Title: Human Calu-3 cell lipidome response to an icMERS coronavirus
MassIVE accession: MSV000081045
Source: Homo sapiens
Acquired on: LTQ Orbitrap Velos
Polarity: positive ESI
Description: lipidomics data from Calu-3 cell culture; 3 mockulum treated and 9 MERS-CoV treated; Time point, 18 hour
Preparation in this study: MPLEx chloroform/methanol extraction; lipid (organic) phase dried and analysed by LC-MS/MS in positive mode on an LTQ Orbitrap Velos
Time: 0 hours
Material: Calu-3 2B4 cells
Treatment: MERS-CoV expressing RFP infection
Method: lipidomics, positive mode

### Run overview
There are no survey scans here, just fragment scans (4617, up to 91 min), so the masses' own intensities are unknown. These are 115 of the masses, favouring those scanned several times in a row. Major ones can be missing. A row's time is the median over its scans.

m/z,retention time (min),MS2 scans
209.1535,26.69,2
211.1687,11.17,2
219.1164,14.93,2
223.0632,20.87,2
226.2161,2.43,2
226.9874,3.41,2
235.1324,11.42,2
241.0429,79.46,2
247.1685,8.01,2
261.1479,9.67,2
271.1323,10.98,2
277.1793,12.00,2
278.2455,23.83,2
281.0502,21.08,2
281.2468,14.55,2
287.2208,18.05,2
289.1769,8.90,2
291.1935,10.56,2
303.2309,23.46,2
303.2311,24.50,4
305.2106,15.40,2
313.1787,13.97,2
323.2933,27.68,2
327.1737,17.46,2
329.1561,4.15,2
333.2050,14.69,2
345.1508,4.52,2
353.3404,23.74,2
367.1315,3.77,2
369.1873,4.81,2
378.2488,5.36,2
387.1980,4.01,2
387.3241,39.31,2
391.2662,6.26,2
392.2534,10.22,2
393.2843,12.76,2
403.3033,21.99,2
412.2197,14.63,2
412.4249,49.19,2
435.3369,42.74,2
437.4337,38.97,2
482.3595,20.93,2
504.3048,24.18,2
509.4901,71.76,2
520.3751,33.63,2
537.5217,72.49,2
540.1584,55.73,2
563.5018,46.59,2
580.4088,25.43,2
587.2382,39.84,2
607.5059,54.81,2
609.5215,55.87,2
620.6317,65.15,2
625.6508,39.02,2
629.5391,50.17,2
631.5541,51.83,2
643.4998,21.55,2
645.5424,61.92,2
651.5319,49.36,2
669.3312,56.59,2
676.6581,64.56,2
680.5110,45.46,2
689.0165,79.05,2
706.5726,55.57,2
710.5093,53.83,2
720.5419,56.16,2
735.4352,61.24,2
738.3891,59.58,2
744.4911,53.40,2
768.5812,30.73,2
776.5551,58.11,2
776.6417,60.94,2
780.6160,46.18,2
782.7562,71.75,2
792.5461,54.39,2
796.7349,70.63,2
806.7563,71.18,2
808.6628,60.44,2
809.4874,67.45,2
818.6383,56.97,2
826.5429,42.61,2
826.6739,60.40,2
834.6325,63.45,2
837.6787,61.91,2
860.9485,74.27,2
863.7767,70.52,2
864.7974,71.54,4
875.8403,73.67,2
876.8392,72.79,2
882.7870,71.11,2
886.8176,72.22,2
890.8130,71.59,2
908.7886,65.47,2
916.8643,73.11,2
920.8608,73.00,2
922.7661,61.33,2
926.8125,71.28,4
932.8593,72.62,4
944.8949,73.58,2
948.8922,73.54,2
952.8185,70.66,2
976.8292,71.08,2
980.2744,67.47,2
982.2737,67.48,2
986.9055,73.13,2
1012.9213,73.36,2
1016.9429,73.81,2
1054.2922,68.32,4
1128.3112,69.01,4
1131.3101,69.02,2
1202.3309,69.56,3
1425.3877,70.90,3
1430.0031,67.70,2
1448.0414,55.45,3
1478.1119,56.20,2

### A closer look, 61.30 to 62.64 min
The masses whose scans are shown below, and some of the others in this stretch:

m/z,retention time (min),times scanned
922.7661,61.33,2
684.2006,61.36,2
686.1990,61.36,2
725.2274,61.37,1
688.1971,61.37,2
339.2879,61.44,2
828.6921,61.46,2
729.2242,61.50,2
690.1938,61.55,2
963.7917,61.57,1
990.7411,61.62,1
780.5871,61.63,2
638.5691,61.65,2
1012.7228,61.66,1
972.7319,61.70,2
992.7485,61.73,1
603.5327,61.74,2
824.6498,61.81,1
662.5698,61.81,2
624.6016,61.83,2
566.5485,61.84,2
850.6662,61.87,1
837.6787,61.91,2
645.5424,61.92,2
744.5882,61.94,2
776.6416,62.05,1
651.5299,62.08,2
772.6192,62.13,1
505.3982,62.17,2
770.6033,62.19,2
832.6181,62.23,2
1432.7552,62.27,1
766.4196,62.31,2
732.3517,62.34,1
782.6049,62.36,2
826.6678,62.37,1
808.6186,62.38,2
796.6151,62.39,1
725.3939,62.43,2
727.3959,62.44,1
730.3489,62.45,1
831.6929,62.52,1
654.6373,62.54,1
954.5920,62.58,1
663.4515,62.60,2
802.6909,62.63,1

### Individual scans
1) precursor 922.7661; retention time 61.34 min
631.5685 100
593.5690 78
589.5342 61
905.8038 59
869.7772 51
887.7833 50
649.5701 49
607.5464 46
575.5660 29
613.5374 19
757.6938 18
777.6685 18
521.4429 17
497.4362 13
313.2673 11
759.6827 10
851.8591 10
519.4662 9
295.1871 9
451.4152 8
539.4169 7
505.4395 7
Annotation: Ion formula C55H104NO9+; adduct and structure open. A better scan would help confirm this.

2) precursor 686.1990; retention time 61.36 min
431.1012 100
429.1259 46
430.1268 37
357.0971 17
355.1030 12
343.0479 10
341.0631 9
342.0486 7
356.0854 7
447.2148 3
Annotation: Likely siloxane background ion. A better scan would help confirm this.

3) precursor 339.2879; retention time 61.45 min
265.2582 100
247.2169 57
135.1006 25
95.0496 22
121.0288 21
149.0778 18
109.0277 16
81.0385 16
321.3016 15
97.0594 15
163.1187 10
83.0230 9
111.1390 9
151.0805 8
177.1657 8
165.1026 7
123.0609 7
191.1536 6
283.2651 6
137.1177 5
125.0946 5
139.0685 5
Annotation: Tentative composition C21H39O3+. A better scan would help confirm this. Much of the strong signal is not assigned to this ion.

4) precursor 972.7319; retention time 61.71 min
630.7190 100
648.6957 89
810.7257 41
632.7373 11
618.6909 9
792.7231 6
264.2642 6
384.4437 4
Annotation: Ion formula C54H102NO13+; adduct and structure open. A better scan would help confirm this.

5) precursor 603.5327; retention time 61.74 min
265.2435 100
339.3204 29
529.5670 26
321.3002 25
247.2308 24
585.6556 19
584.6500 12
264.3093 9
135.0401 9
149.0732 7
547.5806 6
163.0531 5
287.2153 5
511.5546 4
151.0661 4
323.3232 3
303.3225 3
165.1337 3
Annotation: Tentative composition C39H71O4+. Much of the strong signal is not assigned to this ion.

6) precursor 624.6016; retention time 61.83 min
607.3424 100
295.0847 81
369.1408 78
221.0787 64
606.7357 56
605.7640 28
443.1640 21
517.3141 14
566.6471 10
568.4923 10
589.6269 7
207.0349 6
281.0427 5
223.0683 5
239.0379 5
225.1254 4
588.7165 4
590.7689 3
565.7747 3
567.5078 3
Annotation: Likely siloxane background ion. A better scan would help confirm this.

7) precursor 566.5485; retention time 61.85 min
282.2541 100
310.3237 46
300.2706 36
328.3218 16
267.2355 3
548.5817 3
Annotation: Tentative composition C36H72NO3+.
Annotated peaks:
- 328.3218 = C20H42NO2+

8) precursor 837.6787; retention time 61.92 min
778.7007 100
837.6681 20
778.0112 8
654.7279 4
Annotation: Ion formula C47H95N2NaO6P+; adduct and structure open. A better scan would help confirm this.

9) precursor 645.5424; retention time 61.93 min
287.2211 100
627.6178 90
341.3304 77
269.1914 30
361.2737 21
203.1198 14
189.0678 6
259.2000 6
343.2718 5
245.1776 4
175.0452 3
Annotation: Tentative composition C41H73O5+.

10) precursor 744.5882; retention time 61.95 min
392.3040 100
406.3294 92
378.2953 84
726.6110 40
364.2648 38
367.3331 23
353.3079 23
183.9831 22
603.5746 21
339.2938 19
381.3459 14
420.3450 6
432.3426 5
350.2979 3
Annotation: Tentative composition C42H83NO7P+.

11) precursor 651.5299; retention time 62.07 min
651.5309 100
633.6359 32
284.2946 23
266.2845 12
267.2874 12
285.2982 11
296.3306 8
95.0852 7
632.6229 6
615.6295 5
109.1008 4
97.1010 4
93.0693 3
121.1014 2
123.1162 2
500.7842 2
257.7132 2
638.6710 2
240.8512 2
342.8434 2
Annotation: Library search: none. Formula: undetermined. Fragments with one fitting formula: 123.1162 C9H15+, 121.1014 C9H13+, 109.1008 C8H13+, 97.1010 C7H13+, 95.0852 C7H11+, 93.0693 C7H9+.

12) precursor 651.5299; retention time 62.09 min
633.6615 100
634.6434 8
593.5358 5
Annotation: Tentative composition C41H72NaO4+. Another ion of the same compound would help confirm this.

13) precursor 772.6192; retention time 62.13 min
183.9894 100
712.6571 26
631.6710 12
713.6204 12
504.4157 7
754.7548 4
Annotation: Tentative composition C44H87NO7P+. Another ion of the same compound would help confirm this.

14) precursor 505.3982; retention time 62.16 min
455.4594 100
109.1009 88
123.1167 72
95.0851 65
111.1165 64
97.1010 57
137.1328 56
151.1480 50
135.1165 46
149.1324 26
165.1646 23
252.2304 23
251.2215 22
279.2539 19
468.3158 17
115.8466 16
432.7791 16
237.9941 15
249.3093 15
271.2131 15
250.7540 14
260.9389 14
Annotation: Tentative composition C30H53N2O4+. A better scan would help confirm this.
Annotated peaks:
- 165.1646 = C12H21+
- 151.1480 = C11H19+
- 149.1324 = C11H17+
- 137.1328 = C10H17+
- 135.1165 = C10H15+
- 123.1167 = C9H15+
- 111.1165 = C8H15+
- 109.1009 = C8H13+
- 97.1010 = C7H13+
- 95.0851 = C7H11+

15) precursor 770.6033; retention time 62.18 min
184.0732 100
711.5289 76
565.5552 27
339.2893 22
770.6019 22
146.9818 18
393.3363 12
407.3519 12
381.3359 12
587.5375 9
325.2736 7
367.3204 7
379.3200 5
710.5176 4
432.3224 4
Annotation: Tentative composition C42H86NNaO7P+. Likely class: Glycerophospholipids.
Annotated peaks:
- 770.6019 = precursor
- 711.5289 = C39H77NaO7P+ (C3H9N lost)
- 565.5552 = C37H73O3+
- 407.3519 = C26H47O3+
- 393.3363 = C25H45O3+
- 381.3359 = C24H45O3+
- 367.3204 = C23H43O3+
- 339.2893 = C21H39O3+
- 325.2736 = C20H37O3+
- 146.9818 = C2H5NaO4P+

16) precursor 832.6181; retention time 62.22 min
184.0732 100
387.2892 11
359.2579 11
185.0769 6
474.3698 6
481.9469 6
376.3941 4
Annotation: Tentative composition C49H87NO7P+.
Annotated peaks:
- 474.3698 = C26H53NO4P+
- 387.2892 = C25H39O3+
- 376.3941 = C26H50N+
- 359.2579 = C23H35O3+
- 184.0732 = C5H15NO4P+

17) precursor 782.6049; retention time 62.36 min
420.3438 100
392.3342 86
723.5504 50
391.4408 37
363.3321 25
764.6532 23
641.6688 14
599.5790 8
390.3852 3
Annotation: Ion formula C45H85NO7P+; adduct and structure open. A better scan would help confirm this.

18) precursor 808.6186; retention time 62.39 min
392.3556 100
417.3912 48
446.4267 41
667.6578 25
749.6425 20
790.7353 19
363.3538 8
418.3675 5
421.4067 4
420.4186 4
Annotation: Ion formula C47H87NO7P+; adduct and structure open. Likely class: Glycerophospholipids. A better scan would help confirm this.
Annotated peaks:
- 418.3675 = C27H48NO2+

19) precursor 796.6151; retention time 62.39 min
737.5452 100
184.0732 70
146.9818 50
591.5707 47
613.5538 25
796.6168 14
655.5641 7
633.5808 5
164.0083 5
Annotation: Tentative composition C44H88NNaO7P+. Likely class: Glycerophospholipids.
Annotated peaks:
- 796.6168 = precursor
- 737.5452 = C41H79NaO7P+ (C3H9N lost)
- 164.0083 = C2H8NNaO4P+
- 146.9818 = C2H5NaO4P+

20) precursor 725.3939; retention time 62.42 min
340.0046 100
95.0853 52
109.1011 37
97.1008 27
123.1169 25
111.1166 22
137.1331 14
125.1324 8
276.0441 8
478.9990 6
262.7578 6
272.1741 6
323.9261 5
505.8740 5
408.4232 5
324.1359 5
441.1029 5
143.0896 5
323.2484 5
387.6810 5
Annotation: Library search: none. Formula: undetermined. Fragments with one fitting formula: 137.1331 C10H17+, 125.1324 C9H17+, 123.1169 C9H15+, 111.1166 C8H15+, 109.1011 C8H13+, 97.1008 C7H13+, 95.0853 C7H11+.

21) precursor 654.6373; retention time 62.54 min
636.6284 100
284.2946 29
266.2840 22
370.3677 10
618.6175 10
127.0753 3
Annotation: C41H84NO4+; most likely C41H83NO4 as [M+H]+. No structure assigned. Likely class: Sphingolipids.
Annotated peaks:
- 636.6284 = C41H82NO3+ (H2O lost)
- 618.6175 = C41H80NO2+ (2 H2O lost)
- 370.3677 = C23H48NO2+
- 284.2946 = C18H38NO+
- 266.2840 = C18H36N+

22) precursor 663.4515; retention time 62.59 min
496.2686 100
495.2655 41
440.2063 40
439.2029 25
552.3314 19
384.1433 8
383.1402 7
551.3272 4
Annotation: Ion formula C42H64O4P+; adduct and structure open. Much of the strong signal is not assigned to this ion.

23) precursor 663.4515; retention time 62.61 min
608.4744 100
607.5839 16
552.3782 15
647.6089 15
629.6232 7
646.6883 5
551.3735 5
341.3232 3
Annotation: Ion formula C42H64O4P+; adduct and structure open. A better scan would help confirm this.

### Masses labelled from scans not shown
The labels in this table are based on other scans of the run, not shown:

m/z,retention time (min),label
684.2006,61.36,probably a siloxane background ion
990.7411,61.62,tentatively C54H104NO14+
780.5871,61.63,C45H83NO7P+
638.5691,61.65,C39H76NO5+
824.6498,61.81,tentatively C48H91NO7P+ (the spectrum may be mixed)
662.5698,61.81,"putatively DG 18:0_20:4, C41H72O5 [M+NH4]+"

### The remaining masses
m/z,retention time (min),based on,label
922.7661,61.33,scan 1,probably C55H104NO9+
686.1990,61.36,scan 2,probably a siloxane background ion
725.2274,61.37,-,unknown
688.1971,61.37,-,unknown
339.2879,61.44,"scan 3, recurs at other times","tentatively C21H39O3+ (the spectrum may be mixed) (perhaps background, or a peak's tail)"
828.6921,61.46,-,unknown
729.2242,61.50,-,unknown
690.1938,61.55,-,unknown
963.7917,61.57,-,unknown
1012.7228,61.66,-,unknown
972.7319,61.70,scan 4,probably C54H102NO13+
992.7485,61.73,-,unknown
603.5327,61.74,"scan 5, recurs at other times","tentatively C39H71O4+ (the spectrum may be mixed) (perhaps background, or a peak's tail)"
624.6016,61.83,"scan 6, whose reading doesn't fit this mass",unknown
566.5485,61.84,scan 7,tentatively C36H72NO3+
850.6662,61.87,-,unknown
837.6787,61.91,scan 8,probably C47H95N2NaO6P+
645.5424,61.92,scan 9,tentatively C41H73O5+
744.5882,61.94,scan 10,tentatively C42H83NO7P+
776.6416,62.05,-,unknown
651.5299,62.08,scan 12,tentatively C41H72NaO4+
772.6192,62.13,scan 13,tentatively C44H87NO7P+
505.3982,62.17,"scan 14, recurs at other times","tentatively C30H53N2O4+ (perhaps background, or a peak's tail)"
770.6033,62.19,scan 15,tentatively C42H86NNaO7P+
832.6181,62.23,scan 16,tentatively C49H87NO7P+
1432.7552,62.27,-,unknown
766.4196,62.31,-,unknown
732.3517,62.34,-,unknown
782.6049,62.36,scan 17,probably C45H85NO7P+
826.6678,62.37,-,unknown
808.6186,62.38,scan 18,probably C47H87NO7P+
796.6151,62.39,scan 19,tentatively C44H88NNaO7P+
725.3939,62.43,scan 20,unknown
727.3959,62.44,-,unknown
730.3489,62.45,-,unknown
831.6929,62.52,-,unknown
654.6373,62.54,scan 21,probably C41H83NO4 [M+H]+
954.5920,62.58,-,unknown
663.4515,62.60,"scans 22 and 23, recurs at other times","probably C42H64O4P+ (the spectrum may be mixed) (perhaps background, or a peak's tail)"
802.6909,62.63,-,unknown